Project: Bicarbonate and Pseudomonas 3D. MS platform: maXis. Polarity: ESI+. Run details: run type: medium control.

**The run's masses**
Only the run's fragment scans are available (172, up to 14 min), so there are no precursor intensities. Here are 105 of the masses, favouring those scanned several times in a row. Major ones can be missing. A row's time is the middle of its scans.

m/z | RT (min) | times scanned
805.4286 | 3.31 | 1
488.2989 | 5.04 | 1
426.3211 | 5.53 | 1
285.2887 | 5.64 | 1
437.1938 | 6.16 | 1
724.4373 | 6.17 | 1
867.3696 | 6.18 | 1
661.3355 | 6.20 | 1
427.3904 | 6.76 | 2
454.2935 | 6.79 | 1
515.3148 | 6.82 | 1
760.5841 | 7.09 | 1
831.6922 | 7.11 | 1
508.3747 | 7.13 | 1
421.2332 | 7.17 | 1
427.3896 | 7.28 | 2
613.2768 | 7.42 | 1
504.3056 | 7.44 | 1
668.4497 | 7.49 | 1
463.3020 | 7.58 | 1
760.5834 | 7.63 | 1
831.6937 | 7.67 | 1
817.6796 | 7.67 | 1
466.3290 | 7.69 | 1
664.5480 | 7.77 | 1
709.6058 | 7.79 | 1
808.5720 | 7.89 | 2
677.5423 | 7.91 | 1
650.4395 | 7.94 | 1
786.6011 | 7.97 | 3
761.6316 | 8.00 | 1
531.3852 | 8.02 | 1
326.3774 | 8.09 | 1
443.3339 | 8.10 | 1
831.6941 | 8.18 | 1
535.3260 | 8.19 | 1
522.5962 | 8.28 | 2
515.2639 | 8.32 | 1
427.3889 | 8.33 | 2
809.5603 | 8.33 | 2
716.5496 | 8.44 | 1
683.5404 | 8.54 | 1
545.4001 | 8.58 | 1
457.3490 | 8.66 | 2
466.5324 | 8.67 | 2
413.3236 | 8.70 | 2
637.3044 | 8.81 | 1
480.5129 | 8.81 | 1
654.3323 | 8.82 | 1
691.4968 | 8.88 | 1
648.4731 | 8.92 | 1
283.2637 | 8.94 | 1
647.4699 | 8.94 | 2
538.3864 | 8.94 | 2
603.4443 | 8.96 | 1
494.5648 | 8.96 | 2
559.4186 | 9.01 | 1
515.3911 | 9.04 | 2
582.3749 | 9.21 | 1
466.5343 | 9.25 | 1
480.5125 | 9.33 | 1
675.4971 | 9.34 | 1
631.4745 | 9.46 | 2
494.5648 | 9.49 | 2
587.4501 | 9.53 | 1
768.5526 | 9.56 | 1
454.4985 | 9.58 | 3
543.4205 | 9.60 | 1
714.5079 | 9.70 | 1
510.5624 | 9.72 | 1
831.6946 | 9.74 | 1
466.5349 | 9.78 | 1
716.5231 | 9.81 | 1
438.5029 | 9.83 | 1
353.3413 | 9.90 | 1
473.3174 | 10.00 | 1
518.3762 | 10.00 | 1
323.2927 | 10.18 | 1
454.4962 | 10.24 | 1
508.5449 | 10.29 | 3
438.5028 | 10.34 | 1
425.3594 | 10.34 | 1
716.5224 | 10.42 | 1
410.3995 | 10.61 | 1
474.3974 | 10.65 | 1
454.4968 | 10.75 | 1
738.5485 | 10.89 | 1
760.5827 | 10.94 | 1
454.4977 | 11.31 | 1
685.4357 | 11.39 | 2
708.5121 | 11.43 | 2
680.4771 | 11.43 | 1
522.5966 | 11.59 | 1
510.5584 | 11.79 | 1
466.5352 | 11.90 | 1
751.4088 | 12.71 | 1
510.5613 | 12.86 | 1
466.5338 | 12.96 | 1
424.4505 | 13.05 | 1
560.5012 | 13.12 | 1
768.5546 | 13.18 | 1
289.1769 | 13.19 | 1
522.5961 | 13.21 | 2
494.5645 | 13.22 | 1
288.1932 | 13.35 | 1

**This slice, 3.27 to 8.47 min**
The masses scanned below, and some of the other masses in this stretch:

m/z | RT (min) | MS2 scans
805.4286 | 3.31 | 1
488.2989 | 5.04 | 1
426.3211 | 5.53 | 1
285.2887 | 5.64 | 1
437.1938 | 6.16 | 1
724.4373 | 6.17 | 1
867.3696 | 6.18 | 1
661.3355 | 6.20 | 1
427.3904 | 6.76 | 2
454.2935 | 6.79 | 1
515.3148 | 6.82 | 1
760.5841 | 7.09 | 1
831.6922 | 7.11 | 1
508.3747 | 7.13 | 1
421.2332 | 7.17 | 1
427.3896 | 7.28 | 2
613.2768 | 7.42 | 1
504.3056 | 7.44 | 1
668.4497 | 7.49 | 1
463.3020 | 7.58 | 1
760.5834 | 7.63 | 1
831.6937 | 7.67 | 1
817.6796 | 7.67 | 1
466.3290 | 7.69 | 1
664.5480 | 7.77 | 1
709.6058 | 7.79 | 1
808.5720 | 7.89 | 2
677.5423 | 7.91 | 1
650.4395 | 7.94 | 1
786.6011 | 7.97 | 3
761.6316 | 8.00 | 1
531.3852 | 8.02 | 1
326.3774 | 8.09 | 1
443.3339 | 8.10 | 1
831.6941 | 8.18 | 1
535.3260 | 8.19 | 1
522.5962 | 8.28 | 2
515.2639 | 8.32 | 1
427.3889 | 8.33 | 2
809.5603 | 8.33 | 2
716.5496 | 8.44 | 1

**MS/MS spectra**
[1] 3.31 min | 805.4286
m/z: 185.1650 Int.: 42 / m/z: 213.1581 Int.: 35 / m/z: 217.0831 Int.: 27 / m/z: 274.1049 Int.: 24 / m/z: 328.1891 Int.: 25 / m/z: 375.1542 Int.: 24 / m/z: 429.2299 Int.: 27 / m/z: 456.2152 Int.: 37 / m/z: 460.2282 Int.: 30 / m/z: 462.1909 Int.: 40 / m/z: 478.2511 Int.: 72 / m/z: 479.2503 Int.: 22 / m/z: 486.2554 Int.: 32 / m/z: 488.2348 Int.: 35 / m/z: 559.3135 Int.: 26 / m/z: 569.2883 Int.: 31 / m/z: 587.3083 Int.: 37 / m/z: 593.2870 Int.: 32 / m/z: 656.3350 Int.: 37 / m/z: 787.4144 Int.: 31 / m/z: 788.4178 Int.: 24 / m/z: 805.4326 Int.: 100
Precursor loses H2O to 787.4144.

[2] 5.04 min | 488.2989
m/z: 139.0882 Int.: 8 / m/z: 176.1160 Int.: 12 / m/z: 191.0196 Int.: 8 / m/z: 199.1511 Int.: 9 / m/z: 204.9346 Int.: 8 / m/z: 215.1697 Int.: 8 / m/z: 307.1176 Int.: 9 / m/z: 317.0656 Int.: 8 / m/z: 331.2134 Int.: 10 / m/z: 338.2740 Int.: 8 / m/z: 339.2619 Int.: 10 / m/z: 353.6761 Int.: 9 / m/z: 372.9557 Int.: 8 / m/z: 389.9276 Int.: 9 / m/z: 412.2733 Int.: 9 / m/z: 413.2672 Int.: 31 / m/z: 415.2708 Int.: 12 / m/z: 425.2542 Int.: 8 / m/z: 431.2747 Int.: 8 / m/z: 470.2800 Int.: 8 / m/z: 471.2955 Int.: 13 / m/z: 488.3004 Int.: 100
Tentative composition C26H43NNaO6+.

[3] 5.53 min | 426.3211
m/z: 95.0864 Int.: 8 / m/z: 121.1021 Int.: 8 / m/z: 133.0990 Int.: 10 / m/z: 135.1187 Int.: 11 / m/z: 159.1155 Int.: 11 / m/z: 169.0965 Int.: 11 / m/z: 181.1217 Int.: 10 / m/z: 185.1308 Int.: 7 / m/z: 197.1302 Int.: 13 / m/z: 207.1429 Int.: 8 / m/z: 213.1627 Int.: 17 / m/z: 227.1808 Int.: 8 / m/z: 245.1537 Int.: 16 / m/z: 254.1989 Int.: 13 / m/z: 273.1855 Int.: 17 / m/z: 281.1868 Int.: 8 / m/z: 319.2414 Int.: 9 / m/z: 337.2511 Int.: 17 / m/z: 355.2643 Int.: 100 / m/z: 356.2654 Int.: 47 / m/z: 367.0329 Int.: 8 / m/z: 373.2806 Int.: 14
Likely cholic acid, CC(CCC(=O)O)C1CCC2C3C(O)CC4CC(O)CCC4(C)C3CC(O)C12C or a close isomer (C24H40O5, [M+NH4]+). Likely class: Steroids and steroid derivatives.
Peak formulas, by exact mass:
  m/z 355.2643 C24H35O2+
  m/z 337.2511 C24H33O+
  m/z 227.1808 C17H23+
  m/z 213.1627 C16H21+
  m/z 185.1308 C14H17+
  m/z 181.1217 C11H17O2+
  m/z 159.1155 C12H15+
  m/z 121.1021 C9H13+
  m/z 95.0864 C7H11+
Structure candidates for C24H40O5 [M+NH4]+, most likely first:
  cholic acid, CC(CCC(=O)O)C1CCC2C3C(O)CC4CC(O)CCC4(C)C3CC(O)C12C, p=0.32
  Muricholic acid, CC(CCC(=O)O)C1CCC2C3C(O)C(O)C4CC(O)CCC4(C)C3CCC12C, p=0.14
  1,3,12-Trihydroxycholan-24-oic acid, CC(CCC(=O)O)C1CCC2C3CCC4CC(O)CC(O)C4(C)C3CC(O)C12C, p=0.04
  CC(CCC(=O)O)C1CCC2C3C(O)CC4CCC(O)CC4(C)C3CC(O)C12C, p=0.03
  other, p=0.47

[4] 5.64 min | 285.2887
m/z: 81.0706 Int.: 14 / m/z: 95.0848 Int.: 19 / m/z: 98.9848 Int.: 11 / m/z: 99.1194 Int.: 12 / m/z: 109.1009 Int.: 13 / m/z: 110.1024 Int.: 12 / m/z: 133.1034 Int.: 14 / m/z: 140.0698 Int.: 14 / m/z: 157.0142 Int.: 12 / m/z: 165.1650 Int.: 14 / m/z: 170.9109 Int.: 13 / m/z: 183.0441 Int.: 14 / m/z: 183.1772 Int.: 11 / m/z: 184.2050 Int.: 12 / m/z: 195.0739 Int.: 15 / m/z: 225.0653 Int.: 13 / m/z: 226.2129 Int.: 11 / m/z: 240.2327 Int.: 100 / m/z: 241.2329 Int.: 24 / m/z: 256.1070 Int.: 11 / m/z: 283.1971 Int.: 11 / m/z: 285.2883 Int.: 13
Likely formula C17H36N2O ([M+H]+, ion C17H37N2O+). Some main peaks are unassigned, so the spectrum may be mixed.

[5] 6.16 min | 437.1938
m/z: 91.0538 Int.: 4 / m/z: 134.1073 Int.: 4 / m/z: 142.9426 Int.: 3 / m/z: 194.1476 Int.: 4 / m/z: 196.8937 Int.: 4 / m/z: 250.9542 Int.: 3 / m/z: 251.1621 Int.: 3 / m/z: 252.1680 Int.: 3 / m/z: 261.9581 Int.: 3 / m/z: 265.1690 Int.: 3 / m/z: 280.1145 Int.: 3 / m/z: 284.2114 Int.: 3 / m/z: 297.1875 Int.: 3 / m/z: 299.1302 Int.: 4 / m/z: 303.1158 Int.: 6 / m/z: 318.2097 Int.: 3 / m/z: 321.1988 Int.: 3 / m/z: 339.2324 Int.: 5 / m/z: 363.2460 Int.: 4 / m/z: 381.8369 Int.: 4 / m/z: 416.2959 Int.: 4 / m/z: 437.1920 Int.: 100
Tentative composition C24H30NaO6+. This scan alone may not settle the call.

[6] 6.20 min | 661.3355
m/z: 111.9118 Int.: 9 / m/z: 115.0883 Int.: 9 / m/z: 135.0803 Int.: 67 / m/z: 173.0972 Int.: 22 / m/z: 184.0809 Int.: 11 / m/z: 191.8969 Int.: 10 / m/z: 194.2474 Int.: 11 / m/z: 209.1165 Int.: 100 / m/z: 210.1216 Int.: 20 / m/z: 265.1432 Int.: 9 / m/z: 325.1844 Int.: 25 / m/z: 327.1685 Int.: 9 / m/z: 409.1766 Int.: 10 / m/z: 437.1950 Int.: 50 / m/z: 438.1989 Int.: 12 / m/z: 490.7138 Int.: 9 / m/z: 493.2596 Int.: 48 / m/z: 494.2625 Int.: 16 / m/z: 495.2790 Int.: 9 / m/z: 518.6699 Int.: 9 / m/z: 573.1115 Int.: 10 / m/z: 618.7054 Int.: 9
Tentative composition C39H49O9+. This scan alone may not settle the call.
Peak formulas, by exact mass:
  m/z 493.2596 C30H37O6+ (loss of C9H12O3)
  m/z 437.1950 C26H29O6+
  m/z 409.1766 C28H25O3+
  m/z 325.1844 C14H29O8+
  m/z 265.1432 C15H21O4+
  m/z 209.1165 C12H17O3+
  m/z 173.0972 C12H13O+
  m/z 135.0803 C9H11O+
Structure candidates for C39H48O9 [M+H]+, most likely first:
  CC(C)(c1ccc(OCC(O)CO)cc1)c1ccc(OCC(O)COc2ccc(C(C)(C)c3ccc(OCC(O)CO)cc3)cc2)cc1, p=0.32
  COC(O)COc1ccc(C(C)(C)c2ccc(OCC(O)COc3ccc(C(C)(C)c4ccc(OCC(O)OC)cc4)cc3)cc2)cc1, p=0.04
  other, p=0.64

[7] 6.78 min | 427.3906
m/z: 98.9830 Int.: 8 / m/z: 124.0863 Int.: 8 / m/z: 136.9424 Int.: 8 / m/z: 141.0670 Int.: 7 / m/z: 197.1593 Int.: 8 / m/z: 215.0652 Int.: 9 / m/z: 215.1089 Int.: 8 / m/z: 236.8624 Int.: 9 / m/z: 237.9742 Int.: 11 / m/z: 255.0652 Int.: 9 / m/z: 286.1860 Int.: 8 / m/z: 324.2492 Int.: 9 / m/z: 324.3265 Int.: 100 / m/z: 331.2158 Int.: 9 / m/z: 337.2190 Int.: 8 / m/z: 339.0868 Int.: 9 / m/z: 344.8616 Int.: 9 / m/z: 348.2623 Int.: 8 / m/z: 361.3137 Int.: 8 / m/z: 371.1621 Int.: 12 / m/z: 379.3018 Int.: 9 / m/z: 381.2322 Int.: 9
Tentative composition C25H51N2O3+.
Peak formulas, by exact mass:
  m/z 324.3265 C21H42NO+ (loss of C4H9NO2)
Structure candidates for C25H50N2O3 [M+H]+, most likely first:
  carboxymethyl-dimethyl-[3-(octadecanoylamino)propyl]azanium, CCCCCCCCCCCCCCCCCC(=O)NCCC[N+](C)(C)CC(=O)[O-], p=0.38
  CC(C)CCCCCCCCCCCCCCC(=O)NCCC[N+](C)(C)CC(=O)[O-], p=0.04
  other, p=0.58

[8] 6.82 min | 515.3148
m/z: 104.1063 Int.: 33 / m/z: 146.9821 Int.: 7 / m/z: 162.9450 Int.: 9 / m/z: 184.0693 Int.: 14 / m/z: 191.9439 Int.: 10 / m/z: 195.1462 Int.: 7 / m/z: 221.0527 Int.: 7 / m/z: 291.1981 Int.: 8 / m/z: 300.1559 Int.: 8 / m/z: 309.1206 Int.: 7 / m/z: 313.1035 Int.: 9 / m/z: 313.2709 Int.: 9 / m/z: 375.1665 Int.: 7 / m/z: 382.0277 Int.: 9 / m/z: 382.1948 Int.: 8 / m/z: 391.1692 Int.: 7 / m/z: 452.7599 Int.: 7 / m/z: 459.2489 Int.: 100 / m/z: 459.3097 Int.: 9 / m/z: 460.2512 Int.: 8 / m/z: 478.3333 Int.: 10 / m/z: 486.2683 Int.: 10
Precursor loses C4H8 to 459.2489. Fragments with one fitting formula: 104.1063 C5H14NO+. Possible markers: 104.1063 (choline).

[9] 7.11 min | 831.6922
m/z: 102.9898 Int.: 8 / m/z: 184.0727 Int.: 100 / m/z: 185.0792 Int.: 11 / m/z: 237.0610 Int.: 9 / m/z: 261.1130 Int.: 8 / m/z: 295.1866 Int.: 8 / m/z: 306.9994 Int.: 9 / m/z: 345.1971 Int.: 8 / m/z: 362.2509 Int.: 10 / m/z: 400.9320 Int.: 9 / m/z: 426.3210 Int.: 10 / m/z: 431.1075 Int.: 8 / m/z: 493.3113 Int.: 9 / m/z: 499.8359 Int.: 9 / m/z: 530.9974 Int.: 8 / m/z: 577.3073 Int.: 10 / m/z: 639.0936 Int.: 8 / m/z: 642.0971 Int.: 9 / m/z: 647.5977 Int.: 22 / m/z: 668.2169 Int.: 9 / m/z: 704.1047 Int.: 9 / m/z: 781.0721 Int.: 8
Tentative composition C47H96N2O7P+. This scan alone may not settle the call.
Peak formulas, by exact mass:
  m/z 647.5977 C42H79O4+
  m/z 185.0792 C9H13O4+
  m/z 184.0727 C5H15NO4P+

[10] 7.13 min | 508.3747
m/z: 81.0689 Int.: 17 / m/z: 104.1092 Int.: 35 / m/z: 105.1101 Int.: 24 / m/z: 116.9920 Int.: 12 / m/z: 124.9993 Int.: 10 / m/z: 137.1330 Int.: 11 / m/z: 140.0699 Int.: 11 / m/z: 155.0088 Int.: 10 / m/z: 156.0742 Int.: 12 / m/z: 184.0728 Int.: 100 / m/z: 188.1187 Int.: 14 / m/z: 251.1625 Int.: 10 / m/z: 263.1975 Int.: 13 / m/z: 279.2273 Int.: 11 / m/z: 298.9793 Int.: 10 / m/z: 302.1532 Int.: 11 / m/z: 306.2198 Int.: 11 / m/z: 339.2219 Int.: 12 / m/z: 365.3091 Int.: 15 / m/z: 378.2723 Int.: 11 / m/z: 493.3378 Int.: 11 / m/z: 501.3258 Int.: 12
Tentative composition C26H55NO6P+.

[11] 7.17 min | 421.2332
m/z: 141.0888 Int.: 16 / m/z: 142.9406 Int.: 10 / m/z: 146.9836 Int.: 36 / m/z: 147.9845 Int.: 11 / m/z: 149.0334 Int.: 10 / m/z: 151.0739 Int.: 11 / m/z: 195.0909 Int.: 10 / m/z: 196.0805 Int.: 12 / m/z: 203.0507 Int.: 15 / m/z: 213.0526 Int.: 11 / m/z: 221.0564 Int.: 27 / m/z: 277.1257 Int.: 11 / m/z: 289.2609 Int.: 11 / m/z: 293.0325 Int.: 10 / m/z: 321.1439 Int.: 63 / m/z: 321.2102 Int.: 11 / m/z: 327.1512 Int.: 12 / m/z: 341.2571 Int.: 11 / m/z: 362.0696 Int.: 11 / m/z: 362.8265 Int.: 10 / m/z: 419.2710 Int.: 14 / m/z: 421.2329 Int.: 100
Tentatively Tri(butoxyethyl)phosphate, CCCCOCCOP(=O)(OCCOCCCC)OCCOCCCC (C18H39O7P, [M+Na]+).

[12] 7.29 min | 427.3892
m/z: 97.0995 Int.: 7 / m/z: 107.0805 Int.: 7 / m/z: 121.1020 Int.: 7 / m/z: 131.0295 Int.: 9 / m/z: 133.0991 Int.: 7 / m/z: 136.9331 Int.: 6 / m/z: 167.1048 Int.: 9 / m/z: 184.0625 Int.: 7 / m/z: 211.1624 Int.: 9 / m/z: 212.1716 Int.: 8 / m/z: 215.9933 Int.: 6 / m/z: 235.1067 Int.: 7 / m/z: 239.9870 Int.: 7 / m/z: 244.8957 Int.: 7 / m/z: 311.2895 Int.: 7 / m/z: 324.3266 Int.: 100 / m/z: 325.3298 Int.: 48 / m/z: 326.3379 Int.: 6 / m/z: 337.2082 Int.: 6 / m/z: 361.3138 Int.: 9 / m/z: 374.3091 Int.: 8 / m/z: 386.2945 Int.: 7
Likely formula C25H50N2O3 ([M+H]+, ion C25H51N2O3+).
Peak formulas, by exact mass:
  m/z 324.3266 C21H42NO+ (loss of C4H9NO2)
  m/z 121.1020 C9H13+
  m/z 107.0805 C3H11N2O2+
Structure candidates for C25H50N2O3 [M+H]+, most likely first:
  carboxymethyl-dimethyl-[3-(octadecanoylamino)propyl]azanium, CCCCCCCCCCCCCCCCCC(=O)NCCC[N+](C)(C)CC(=O)[O-], p=0.38
  CC(C)CCCCCCCCCCCCCCC(=O)NCCC[N+](C)(C)CC(=O)[O-], p=0.07
  other, p=0.55

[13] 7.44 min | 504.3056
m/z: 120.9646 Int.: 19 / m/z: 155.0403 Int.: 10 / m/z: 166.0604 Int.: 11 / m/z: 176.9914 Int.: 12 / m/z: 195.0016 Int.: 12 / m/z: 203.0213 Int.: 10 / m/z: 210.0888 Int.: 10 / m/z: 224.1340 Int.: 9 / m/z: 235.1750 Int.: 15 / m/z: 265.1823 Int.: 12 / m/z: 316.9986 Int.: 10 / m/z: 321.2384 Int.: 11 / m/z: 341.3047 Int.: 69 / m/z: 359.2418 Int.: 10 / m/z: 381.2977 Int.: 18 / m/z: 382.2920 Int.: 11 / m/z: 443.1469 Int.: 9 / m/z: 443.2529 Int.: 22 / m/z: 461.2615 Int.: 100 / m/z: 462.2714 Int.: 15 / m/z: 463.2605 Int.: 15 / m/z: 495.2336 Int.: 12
Probably LPE 18:0, C23H48NO7P, as [M+Na]+.
Peak formulas, by exact mass:
  m/z 461.2615 C21H43NaO7P+ (loss of C2H5N)
  m/z 443.2529 C21H41NaO6P+ (loss of C2H7NO)
  m/z 381.2977 C21H42NaO4+ (loss of C2H6NO3P)
  m/z 341.3047 C21H41O3+ (loss of C2H7NNaO4P)
  m/z 321.2384 C18H34NaO3+ (loss of C5H14NO4P)
  m/z 265.1823 C19H23N+•
  m/z 195.0016 C3H9NaO6P+
  m/z 176.9914 C3H7NaO5P+

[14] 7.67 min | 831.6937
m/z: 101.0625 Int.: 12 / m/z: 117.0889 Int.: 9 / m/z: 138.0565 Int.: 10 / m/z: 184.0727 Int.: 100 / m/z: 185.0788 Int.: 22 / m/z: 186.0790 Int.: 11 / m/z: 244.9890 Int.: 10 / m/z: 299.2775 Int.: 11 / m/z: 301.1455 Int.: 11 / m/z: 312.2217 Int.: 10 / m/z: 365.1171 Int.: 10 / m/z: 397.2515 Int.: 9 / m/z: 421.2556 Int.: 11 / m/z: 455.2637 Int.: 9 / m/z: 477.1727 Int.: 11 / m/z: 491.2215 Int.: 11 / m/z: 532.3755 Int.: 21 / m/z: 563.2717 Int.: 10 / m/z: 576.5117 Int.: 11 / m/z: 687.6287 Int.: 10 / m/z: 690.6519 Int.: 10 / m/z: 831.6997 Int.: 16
A weak lead: SM 42:0;O4, C47H97N2O8P, [M+H-H2O]+.
Peak formulas, by exact mass:
  m/z 831.6997 C47H96N2O7P+ precursor
  m/z 690.6519 C41H89NO4P+ (loss of C6H7NO3)
  m/z 576.5117 C33H71NO4P+
  m/z 532.3755 C28H55NO6P+
  m/z 184.0727 C5H15NO4P+

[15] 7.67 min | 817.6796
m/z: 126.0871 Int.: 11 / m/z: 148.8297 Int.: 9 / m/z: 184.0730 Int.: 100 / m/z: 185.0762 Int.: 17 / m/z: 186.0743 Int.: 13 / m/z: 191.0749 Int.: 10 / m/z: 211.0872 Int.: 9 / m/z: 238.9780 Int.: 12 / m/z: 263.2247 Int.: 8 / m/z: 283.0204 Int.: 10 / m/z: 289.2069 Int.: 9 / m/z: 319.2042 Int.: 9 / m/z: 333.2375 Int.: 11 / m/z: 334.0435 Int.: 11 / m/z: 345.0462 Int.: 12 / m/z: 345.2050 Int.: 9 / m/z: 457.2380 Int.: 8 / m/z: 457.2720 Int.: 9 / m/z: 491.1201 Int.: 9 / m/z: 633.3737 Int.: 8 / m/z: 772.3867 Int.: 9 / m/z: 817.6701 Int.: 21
A weak lead: PC O-38:2, C46H90NO7P, [M+NH4]+.
Peak formulas, by exact mass:
  m/z 817.6701 C46H94N2O7P+ precursor
  m/z 186.0743 C8H12NO4+
  m/z 184.0730 C5H15NO4P+

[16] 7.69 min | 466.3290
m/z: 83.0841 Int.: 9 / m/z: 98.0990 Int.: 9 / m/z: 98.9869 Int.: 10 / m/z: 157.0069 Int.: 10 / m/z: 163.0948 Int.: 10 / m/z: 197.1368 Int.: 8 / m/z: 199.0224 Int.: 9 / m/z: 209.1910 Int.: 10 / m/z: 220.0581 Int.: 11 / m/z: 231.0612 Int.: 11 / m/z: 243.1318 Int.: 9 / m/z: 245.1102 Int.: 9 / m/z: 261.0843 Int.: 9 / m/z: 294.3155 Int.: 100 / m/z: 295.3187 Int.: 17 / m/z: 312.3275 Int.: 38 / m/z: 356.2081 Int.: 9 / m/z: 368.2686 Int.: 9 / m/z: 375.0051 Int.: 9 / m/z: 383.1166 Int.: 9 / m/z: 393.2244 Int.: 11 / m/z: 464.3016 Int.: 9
A weak lead: LPE O-18:1, C23H48NO6P, [M+H]+.
Peak formulas, by exact mass:
  m/z 312.3275 C20H42NO+ (loss of C3H7O5P)
  m/z 294.3155 C20H40N+ (loss of C3H9O6P)
  m/z 209.1910 C14H25O+

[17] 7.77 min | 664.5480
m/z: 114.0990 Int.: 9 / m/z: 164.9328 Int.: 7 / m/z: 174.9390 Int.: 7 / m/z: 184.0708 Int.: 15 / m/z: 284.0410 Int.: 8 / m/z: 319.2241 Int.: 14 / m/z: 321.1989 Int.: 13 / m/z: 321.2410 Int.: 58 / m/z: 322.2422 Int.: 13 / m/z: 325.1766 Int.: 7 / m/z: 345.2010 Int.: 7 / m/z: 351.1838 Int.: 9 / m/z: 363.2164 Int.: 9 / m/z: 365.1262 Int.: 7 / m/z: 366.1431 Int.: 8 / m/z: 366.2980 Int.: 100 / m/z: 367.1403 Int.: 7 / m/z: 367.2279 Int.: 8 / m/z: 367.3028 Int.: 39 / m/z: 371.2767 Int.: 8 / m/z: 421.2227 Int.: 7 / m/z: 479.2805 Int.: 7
Tentative composition C40H74NO6+. This scan alone may not settle the call.
Peak formulas, by exact mass:
  m/z 371.2767 C21H39O5+
  m/z 366.2980 C22H40NO3+
  m/z 363.2164 C21H31O5+
  m/z 321.2410 C20H33O3+
  m/z 319.2241 C20H31O3+

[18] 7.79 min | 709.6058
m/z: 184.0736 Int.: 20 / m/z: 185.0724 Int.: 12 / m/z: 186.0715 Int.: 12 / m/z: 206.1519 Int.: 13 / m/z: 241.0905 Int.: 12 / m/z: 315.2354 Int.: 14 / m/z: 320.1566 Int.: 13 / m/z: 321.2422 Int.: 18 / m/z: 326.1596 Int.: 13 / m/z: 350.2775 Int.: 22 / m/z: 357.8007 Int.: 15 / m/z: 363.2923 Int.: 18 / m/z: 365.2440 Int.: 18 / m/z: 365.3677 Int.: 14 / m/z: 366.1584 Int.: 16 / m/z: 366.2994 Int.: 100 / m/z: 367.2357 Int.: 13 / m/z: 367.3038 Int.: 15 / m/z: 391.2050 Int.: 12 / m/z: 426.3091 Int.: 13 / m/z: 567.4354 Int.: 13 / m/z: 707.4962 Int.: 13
Tentative composition C40H82N2NaO6+. Another ion of the same compound would help confirm this.
Peak formulas, by exact mass:
  m/z 567.4354 C30H60N2NaO6+ (loss of C10H22)
  m/z 321.2422 C20H33O3+
  m/z 206.1519 C11H21NNaO+

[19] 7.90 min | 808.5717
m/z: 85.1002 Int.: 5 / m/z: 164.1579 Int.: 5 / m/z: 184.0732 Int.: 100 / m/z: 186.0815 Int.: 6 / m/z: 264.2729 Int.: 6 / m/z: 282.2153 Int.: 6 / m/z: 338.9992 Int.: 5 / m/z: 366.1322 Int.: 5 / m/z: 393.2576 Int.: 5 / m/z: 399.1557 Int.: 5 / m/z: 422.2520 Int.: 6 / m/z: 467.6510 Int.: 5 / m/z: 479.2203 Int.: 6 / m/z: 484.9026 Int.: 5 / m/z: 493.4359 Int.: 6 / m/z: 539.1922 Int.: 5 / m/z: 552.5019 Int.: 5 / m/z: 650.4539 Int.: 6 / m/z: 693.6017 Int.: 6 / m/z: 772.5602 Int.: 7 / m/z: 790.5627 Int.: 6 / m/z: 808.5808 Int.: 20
Likely formula C42H82NO11P ([M+H]+, ion C42H83NO11P+). Likely class: Glycerophospholipids.
Peak formulas, by exact mass:
  m/z 790.5627 C42H81NO10P+ (loss of H2O)
  m/z 493.4359 C28H62O4P+
  m/z 422.2520 C23H36NO6+
  m/z 184.0732 C5H15NO4P+
  m/z 85.1002 C6H13+
Structure candidates, most likely first:
  CCCCCCCCCCCCCCCC(=O)OCC(COP(=O)([O-])OCC[N+](C)(C)C)OC(=O)CCCCCCCC1OOC(CCCCCCCC)O1 as [M+H]+, p=0.38
  CCCCCCCCCCCCCCCC(=O)OCC(COP(=O)(O)OCC[N+](C)(C)C)OC(=O)CCCCCCCC1OOOC1CCCCCCCC as [M]+, p=0.10
  other, p=0.52

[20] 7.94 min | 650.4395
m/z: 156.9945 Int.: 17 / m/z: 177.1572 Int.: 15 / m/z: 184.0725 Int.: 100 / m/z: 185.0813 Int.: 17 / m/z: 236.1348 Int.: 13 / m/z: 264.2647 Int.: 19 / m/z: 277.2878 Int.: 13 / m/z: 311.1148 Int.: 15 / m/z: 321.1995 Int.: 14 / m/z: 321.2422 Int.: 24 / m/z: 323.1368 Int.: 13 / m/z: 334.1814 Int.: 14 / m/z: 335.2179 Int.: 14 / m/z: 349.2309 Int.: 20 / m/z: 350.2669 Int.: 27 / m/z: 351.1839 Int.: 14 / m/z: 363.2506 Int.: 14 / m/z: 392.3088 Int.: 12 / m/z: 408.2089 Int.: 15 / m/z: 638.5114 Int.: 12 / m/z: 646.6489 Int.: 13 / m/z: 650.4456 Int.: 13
Probably PC 25:1;O, C33H64NO9P, as [M+H]+.
Peak formulas, by exact mass:
  m/z 650.4456 C33H65NO9P+ precursor
  m/z 350.2669 C21H36NO3+
  m/z 334.1814 C22H24NO2+
  m/z 323.1368 C16H21NO6+•
  m/z 321.2422 C20H33O3+
  m/z 277.2878 C20H37+
  m/z 185.0813 C9H13O4+
  m/z 184.0725 C5H15NO4P+

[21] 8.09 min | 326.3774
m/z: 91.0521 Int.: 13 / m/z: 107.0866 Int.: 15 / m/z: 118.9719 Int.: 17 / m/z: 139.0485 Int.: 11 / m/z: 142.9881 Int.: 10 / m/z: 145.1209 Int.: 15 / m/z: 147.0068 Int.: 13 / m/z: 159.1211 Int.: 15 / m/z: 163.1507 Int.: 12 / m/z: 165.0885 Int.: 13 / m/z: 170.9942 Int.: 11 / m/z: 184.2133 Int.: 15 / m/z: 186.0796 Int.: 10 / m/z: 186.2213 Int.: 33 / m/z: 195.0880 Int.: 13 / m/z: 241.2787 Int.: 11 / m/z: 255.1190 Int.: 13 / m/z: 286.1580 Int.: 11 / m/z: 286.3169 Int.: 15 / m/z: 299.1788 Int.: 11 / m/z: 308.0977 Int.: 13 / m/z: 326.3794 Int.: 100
Tentative composition C22H48N+. Some main peaks are unassigned, so the spectrum may be mixed.

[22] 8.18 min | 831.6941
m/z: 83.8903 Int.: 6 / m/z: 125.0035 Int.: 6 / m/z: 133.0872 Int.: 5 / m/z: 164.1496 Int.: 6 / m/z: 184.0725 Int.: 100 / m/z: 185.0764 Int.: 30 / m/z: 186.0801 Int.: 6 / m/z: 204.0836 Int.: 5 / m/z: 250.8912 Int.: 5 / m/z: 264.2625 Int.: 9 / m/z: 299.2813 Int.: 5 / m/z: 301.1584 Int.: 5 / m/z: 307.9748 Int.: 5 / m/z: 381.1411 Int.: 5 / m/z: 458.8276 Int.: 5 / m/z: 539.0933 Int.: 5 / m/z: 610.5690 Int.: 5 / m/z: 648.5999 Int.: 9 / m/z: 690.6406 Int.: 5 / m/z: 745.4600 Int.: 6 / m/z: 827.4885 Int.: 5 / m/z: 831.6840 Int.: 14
Tentative composition C47H96N2O7P+.
Peak formulas, by exact mass:
  m/z 831.6840 C47H96N2O7P+ precursor
  m/z 690.6406 C44H84NO4+
  m/z 648.5999 C38H83NO4P+ (loss of C9H13NO3)
  m/z 184.0725 C5H15NO4P+

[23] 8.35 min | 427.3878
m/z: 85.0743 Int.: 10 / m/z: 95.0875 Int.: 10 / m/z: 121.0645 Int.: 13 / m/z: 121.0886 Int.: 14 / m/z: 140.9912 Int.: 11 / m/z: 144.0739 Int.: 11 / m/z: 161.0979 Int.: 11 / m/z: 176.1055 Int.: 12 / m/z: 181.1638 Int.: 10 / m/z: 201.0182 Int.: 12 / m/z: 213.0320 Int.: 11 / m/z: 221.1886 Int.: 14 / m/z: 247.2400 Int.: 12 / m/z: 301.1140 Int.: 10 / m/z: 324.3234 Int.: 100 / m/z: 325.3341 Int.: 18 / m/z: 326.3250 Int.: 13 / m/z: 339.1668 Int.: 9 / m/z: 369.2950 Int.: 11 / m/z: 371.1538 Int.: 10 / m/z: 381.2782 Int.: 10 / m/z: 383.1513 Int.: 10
Tentative formulas, best first: C25H51N2O3+ 0.14.

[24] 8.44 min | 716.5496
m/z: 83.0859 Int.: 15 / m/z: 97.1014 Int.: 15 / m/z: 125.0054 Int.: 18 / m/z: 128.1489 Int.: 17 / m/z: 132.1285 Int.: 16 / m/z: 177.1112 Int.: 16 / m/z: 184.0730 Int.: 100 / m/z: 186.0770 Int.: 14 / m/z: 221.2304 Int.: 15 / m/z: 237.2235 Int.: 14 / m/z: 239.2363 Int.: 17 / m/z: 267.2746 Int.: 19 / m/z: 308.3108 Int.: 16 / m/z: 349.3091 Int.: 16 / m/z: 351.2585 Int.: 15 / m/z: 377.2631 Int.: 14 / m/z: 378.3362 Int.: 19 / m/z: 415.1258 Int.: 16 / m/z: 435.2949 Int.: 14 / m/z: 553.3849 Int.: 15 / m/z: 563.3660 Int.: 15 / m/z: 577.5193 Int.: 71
Fragments with one fitting formula: 97.1014 C7H13+, 83.0859 C6H11+.

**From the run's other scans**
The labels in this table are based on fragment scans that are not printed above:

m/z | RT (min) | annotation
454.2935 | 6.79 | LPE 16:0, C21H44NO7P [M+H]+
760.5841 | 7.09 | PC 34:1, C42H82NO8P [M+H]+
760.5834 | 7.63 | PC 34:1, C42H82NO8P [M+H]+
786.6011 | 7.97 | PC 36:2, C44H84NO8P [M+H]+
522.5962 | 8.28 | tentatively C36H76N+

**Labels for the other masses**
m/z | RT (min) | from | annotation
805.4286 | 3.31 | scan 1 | unassigned
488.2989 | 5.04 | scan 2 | tentatively C26H43NNaO6+
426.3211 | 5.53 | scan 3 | likely cholic acid or an isomer, C24H40O5 [M+NH4]+
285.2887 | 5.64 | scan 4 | probably C17H36N2O [M+H]+ (the spectrum may be mixed)
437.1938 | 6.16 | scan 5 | tentatively C24H30NaO6+
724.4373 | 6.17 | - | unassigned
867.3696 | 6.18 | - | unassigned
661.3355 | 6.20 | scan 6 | tentatively C39H49O9+
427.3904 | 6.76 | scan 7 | tentatively C25H51N2O3+
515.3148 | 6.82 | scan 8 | unassigned
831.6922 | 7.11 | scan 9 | tentatively C47H96N2O7P+
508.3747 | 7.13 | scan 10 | tentatively C26H55NO6P+
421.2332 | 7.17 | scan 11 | tentatively Tri(butoxyethyl)phosphate, C18H39O7P [M+Na]+, usually a lab contaminant
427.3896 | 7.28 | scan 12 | probably C25H50N2O3 [M+H]+
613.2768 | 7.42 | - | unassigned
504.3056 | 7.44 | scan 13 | likely LPE 18:0, C23H48NO7P [M+Na]+
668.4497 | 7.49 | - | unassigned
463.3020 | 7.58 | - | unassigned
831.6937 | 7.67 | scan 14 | tentatively SM 42:0;O4, C47H97N2O8P [M+H-H2O]+
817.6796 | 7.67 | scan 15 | tentatively PC O-38:2, C46H90NO7P [M+NH4]+
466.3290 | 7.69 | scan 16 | tentatively LPE O-18:1, C23H48NO6P [M+H]+
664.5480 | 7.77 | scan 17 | tentatively C40H74NO6+
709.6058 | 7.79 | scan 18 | tentatively C40H82N2NaO6+
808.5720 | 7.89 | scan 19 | probably C42H82NO11P [M+H]+
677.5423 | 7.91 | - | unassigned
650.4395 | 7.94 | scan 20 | likely PC 25:1;O, C33H64NO9P [M+H]+
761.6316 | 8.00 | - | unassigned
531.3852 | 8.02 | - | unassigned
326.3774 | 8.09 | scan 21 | tentatively C22H48N+ (the spectrum may be mixed)
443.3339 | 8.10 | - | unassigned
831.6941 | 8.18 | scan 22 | tentatively C47H96N2O7P+
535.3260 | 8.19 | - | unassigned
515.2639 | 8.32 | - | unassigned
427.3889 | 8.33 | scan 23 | unassigned
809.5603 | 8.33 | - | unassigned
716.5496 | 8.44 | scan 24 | unassigned